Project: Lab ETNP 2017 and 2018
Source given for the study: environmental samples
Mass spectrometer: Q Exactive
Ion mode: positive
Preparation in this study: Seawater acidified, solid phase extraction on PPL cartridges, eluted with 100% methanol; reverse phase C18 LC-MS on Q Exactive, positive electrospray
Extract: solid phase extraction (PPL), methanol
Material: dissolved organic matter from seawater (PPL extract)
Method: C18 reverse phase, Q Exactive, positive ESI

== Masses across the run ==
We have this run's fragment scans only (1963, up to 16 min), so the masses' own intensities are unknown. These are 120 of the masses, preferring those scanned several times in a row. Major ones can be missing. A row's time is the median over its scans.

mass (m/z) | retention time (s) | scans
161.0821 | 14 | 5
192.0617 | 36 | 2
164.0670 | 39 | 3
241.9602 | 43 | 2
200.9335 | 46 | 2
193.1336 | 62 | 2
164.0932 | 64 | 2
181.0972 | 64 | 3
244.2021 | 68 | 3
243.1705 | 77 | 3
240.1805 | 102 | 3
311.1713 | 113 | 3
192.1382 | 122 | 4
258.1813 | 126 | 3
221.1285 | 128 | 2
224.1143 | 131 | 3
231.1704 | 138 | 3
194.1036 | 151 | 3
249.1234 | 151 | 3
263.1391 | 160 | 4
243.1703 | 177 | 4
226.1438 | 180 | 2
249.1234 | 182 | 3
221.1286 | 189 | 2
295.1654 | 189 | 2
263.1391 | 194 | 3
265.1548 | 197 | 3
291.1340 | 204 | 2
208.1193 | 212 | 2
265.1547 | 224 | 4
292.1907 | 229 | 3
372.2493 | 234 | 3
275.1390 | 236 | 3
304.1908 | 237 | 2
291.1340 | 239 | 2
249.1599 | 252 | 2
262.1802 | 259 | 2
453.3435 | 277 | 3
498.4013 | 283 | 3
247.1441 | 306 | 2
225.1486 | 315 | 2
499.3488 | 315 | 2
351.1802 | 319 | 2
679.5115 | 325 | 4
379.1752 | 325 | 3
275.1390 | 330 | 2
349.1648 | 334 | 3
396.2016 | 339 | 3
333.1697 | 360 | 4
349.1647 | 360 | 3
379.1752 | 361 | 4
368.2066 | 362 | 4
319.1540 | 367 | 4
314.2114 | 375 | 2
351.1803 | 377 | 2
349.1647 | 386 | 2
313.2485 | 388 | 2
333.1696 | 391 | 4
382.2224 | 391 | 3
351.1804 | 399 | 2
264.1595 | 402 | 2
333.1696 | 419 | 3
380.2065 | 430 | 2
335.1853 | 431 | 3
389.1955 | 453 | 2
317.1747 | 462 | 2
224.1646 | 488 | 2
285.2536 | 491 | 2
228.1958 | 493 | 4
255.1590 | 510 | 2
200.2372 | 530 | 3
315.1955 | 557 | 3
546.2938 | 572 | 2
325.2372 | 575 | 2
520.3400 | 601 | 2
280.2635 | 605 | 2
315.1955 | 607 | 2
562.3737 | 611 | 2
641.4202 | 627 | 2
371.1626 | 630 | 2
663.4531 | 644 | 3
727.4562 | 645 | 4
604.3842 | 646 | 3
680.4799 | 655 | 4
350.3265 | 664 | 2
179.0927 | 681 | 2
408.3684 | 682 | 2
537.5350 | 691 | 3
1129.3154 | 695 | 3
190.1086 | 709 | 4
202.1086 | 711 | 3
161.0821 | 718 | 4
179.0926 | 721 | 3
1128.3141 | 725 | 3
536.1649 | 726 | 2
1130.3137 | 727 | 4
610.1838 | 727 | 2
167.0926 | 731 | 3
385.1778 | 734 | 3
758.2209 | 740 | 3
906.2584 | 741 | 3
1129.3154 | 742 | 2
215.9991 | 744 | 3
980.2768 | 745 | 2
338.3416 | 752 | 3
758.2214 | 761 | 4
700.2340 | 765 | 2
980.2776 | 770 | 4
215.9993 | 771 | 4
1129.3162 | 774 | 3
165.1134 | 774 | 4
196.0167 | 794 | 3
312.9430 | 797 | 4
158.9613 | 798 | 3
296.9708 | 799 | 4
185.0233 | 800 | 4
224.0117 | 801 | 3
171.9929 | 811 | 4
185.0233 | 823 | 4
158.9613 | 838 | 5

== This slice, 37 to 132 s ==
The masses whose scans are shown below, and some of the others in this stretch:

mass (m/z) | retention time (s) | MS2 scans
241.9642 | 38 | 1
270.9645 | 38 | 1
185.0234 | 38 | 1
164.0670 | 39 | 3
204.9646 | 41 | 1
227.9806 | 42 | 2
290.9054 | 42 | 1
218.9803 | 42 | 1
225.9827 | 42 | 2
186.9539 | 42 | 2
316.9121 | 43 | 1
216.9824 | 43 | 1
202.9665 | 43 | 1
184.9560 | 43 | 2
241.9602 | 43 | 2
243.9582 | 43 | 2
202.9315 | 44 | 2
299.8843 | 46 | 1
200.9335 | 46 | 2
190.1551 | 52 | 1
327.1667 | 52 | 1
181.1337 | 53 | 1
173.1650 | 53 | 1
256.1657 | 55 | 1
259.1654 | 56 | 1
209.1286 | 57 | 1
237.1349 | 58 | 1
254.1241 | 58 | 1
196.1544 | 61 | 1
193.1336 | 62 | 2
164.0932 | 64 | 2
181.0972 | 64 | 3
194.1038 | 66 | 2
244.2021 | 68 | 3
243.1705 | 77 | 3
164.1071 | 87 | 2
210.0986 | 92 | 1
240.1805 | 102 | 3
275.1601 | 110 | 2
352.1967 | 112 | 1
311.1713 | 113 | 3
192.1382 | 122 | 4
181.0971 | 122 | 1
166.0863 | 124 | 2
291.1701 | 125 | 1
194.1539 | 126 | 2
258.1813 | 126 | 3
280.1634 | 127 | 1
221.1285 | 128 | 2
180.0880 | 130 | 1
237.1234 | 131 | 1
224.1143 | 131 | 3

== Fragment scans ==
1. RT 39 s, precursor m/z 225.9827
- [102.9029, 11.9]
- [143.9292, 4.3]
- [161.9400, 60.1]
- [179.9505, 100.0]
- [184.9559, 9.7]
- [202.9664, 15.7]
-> Likely inorganic or metal-containing ion. Confidence 0.80.

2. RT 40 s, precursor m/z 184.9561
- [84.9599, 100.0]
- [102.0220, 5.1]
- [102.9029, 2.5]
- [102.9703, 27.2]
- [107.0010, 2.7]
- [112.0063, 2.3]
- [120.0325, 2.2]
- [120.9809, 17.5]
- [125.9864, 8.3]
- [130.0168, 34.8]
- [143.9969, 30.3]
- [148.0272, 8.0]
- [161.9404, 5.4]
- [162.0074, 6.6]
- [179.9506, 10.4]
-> Likely inorganic or metal-containing ion. Confidence 0.80.

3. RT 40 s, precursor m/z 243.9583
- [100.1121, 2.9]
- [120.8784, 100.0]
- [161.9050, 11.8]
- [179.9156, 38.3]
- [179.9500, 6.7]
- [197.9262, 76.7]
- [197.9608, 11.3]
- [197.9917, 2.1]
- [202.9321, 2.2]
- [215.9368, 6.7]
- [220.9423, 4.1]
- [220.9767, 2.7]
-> Likely inorganic or metal-containing ion. Confidence 0.80.

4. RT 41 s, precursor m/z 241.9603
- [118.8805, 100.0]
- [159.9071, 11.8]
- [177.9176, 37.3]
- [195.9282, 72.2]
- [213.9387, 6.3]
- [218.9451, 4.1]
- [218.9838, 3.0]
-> Likely inorganic or metal-containing ion. Confidence 0.80.

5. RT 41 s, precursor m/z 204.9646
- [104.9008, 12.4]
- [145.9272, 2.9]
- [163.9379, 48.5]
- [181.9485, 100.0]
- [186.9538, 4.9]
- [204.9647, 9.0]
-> Likely inorganic or metal-containing ion. Confidence 0.80.

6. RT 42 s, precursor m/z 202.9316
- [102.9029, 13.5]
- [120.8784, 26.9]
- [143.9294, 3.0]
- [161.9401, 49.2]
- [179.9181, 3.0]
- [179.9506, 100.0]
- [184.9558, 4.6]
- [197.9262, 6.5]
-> Likely inorganic or metal-containing ion. Confidence 0.80.

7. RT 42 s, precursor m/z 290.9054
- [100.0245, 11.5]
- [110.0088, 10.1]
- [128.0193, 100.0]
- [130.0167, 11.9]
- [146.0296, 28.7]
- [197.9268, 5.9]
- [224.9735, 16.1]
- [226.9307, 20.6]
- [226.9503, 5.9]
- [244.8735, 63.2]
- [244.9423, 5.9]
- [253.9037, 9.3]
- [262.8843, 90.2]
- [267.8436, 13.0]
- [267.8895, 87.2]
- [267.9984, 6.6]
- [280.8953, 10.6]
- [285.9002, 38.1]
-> Likely inorganic or metal-containing ion. Confidence 0.80.

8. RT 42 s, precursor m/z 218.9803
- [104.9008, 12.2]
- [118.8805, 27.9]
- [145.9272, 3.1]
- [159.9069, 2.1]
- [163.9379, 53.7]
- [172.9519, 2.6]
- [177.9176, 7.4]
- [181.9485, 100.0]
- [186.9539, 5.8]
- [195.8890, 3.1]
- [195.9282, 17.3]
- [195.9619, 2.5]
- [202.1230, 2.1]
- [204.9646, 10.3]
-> Likely inorganic or metal-containing ion. Confidence 0.65.

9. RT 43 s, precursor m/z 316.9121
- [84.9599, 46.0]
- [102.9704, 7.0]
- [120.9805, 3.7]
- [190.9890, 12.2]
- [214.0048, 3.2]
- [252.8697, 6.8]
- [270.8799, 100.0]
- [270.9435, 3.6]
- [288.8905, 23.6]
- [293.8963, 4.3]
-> Likely inorganic or metal-containing ion. Confidence 0.65.

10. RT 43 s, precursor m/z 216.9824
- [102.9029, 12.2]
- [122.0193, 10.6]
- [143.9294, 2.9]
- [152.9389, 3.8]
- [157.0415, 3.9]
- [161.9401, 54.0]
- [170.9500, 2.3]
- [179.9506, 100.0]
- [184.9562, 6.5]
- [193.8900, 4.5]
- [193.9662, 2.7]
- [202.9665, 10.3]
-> Likely inorganic or metal-containing ion. Confidence 0.65.

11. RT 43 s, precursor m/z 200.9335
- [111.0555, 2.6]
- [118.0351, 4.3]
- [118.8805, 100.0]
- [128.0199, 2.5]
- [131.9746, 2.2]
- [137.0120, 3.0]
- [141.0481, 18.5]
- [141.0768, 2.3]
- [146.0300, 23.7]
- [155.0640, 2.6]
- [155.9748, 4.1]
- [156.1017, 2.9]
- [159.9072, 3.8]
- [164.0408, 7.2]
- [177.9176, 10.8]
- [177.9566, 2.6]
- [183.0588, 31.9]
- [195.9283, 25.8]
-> Likely inorganic or metal-containing ion. This scan alone may not settle the call. Confidence 0.78.

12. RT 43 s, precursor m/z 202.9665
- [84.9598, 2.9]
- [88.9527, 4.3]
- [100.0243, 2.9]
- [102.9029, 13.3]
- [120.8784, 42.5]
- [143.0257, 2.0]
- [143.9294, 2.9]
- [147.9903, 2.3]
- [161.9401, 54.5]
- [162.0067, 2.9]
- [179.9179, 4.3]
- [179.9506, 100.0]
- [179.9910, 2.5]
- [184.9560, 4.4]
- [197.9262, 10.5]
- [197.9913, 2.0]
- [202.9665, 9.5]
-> Likely inorganic or metal-containing ion. Confidence 0.80.

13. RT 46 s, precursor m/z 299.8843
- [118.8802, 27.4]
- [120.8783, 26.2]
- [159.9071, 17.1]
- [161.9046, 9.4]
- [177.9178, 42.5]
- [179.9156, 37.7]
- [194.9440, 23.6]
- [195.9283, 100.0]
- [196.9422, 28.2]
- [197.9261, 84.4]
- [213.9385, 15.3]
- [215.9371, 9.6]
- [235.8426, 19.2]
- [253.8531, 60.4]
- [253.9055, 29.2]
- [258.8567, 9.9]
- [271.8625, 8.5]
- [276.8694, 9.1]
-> Likely inorganic or metal-containing ion. Confidence 0.80.

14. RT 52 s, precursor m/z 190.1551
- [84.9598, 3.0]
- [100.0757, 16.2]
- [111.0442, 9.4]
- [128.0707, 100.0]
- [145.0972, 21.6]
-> Neutral losses: C2H7N to 145.0972. Low-mass fragments fit 145.0972 C6H13N2O2+, 100.0757 C5H10NO+.

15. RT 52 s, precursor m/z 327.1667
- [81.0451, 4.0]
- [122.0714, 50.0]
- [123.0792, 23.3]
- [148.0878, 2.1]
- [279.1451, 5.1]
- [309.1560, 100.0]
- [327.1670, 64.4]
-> Best ion formula, uncertain: C14H23N4O5+. Confidence 0.54.
Fragment ions: 327.1670 = C14H23N4O5+ (precursor) | 309.1560 = C14H21N4O4+ (H2O lost) | 279.1451 = C13H19N4O3+ (CH4O2 lost) | 123.0792 = C6H9N3+• | 122.0714 = C6H8N3+ | 81.0451 = C4H5N2+

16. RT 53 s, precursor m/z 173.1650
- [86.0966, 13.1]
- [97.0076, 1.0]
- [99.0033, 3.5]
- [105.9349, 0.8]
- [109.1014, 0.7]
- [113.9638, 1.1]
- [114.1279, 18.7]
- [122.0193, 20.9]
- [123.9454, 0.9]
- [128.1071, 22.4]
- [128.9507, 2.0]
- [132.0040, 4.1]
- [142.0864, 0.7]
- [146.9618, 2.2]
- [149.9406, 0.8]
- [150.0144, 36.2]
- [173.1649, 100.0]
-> Likely formula C9H20N2O ([M+H]+, ion C9H21N2O+).

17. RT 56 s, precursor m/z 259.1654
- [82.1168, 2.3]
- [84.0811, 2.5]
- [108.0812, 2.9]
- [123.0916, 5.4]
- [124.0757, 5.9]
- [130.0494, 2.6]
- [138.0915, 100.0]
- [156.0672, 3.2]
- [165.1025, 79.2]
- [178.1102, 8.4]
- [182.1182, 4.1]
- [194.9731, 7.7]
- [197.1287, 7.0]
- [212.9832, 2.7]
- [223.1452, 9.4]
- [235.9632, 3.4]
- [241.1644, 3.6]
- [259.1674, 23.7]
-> Best ion formula, uncertain: C12H23N2O4+. Confidence 0.64.
Fragment ions: 259.1674 = C12H23N2O4+ (precursor) | 223.1452 = C12H19N2O2+ (2 H2O lost) | 197.1287 = C10H17N2O2+ (C2H6O2 lost) | 182.1182 = C10H16NO2+ (C2H7NO2 lost) | 165.1025 = C9H13N2O+ | 138.0915 = C8H12NO+ | 124.0757 = C7H10NO+ | 123.0916 = C7H11N2+

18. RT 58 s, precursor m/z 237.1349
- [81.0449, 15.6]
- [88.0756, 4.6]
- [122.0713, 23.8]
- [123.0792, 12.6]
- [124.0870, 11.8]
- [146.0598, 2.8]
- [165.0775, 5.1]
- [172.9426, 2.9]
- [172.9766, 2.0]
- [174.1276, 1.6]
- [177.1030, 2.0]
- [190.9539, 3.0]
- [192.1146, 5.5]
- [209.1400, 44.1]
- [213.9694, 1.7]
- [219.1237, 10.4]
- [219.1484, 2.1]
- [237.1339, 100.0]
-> Likely formula C11H16N4O2 ([M+H]+, ion C11H17N4O2+). This scan alone may not settle the call. Confidence 0.81.
Structure candidates for C11H16N4O2 [M+H]+, most likely first: CC(=O)C(C)N(C=O)Cc1cnc(C)nc1N (in silico), p=0.13 | CC(=CCO)N(C=O)Cc1cnc(C)nc1N (in silico), p=0.04 | something else, p=0.83
Fragment ions: 237.1339 = C11H17N4O2+ (precursor) | 219.1237 = C11H15N4O+ (H2O lost) | 209.1400 = C10H17N4O+ (CO lost) | 177.1030 = C10H13N2O+ (CH4N2O lost) | 165.0775 = C7H9N4O+ (C4H8O lost) | 146.0598 = C9H8NO+ (C2H9N3O lost) | 124.0870 = C6H10N3+ | 123.0792 = C6H9N3+• | 122.0713 = C6H8N3+ | 88.0756 = C4H10NO+ | 81.0449 = C4H5N2+

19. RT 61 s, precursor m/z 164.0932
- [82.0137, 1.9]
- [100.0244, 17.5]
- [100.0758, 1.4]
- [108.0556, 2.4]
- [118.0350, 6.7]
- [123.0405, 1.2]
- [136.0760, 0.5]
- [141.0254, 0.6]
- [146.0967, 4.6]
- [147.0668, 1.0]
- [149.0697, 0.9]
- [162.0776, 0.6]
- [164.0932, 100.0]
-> The ion is C7H10N5+.

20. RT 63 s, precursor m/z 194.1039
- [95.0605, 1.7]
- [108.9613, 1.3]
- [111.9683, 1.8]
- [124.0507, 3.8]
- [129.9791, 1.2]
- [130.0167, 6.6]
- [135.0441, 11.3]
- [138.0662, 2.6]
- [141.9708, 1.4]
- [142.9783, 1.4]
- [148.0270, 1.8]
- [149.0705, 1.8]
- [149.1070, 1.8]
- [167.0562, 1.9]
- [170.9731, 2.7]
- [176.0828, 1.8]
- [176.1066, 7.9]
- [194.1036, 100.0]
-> The ion is C8H12N5O+. This scan alone may not settle the call.

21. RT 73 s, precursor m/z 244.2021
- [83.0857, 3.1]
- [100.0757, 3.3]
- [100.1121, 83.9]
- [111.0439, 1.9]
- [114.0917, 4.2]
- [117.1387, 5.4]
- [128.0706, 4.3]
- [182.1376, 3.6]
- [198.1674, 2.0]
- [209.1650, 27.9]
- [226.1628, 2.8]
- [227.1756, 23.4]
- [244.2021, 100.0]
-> Tentatively N'-(6-aminohexyl)hexanediamide, NCCCCCCNC(=O)CCCCC(N)=O (C12H25N3O2, [M+H]+). Confidence 0.52.
Structure candidates for C12H25N3O2 [M+H]+, most likely first: N'-(6-aminohexyl)hexanediamide, NCCCCCCNC(=O)CCCCC(N)=O, p=0.52 | something else, p=0.48
Fragment ions: 244.2021 = C12H26N3O2+ (precursor) | 227.1756 = C12H23N2O2+ (NH3 lost) | 209.1650 = C12H21N2O+ (H2O + NH3 lost) | 128.0706 = C6H10NO2+ | 117.1387 = C6H17N2+ | 114.0917 = C6H12NO+ | 100.1121 = C6H14N+

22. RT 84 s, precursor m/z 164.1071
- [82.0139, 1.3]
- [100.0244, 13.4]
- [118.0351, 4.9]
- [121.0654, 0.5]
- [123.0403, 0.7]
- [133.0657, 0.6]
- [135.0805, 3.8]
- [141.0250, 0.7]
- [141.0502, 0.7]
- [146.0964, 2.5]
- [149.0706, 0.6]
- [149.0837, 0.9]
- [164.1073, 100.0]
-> Likely formula C10H13NO ([M+H]+, ion C10H14NO+).

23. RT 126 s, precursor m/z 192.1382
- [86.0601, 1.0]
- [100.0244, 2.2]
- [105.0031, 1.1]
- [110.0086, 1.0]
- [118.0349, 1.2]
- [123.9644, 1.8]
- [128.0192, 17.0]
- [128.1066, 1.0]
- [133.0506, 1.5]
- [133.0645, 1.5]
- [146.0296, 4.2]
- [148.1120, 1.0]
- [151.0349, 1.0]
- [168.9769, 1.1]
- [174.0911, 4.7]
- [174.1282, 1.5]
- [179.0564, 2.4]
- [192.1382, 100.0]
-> Best ion formula, uncertain: C12H18NO+.

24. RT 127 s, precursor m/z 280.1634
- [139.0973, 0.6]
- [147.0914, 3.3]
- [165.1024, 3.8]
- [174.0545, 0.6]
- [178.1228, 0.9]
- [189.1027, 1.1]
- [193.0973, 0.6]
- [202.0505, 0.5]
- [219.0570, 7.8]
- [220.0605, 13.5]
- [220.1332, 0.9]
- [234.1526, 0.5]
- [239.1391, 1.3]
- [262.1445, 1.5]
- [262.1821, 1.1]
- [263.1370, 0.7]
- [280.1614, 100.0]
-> Low-mass fragments fit 147.0914 C9H11N2+.

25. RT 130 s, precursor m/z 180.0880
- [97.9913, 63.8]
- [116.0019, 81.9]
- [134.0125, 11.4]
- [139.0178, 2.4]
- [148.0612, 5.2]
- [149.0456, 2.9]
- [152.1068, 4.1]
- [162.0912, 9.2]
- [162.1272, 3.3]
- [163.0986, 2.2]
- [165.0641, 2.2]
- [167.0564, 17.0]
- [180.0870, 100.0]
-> Best ion formula, uncertain: C7H10N5O+. This spectrum alone may not be enough to confirm it. Some main peaks are unassigned, so the spectrum may be mixed.

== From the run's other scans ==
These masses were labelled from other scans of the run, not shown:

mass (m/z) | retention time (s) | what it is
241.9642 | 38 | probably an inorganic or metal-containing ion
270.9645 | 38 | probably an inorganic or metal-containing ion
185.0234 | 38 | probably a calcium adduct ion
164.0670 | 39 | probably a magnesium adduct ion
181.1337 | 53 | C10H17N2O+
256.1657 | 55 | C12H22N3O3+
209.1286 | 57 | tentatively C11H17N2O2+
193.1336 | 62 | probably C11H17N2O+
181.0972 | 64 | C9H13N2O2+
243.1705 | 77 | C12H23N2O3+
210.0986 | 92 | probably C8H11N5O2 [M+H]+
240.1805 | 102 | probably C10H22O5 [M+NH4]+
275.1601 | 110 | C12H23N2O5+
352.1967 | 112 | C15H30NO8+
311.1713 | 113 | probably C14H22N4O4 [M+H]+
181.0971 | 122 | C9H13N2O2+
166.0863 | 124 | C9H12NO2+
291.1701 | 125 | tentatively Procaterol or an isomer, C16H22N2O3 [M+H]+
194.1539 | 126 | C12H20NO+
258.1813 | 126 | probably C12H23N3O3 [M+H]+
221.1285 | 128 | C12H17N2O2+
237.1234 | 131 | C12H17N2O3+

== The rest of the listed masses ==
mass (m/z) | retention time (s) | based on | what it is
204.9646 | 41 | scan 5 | probably an inorganic or metal-containing ion
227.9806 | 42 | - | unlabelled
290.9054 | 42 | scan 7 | probably an inorganic or metal-containing ion
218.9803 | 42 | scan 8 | probably an inorganic or metal-containing ion
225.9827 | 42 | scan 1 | probably an inorganic or metal-containing ion
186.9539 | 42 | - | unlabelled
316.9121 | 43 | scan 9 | probably an inorganic or metal-containing ion
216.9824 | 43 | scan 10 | probably an inorganic or metal-containing ion
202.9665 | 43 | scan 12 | probably an inorganic or metal-containing ion
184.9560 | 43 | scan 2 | probably an inorganic or metal-containing ion
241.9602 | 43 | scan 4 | probably an inorganic or metal-containing ion
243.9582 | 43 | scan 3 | probably an inorganic or metal-containing ion
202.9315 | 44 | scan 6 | probably an inorganic or metal-containing ion
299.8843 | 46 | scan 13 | probably an inorganic or metal-containing ion
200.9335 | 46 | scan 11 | probably an inorganic or metal-containing ion
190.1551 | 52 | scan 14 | unlabelled
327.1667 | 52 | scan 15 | tentatively C14H23N4O5+
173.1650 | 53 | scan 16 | probably C9H20N2O [M+H]+
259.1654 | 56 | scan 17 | tentatively C12H23N2O4+
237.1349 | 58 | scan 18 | probably C11H16N4O2 [M+H]+
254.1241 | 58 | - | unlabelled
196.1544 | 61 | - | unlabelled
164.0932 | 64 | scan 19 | probably C7H10N5+
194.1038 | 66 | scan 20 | probably C8H12N5O+
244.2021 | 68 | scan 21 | tentatively N'-(6-aminohexyl)hexanediamide, C12H25N3O2 [M+H]+, usually a lab contaminant
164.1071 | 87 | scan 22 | probably C10H13NO [M+H]+
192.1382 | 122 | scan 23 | tentatively C12H18NO+
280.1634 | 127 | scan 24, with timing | probably [M+Na]+ of the molecule that gives 258.1813 (C12H23N3O3)
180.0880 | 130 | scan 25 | tentatively C7H10N5O+ (the spectrum may be mixed)
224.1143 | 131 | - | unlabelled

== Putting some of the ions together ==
- At 126 s, 2 masses probably come from one molecule, C12H23N3O3: 258.1813 [M+H]+ and 280.1634 [M+Na]+.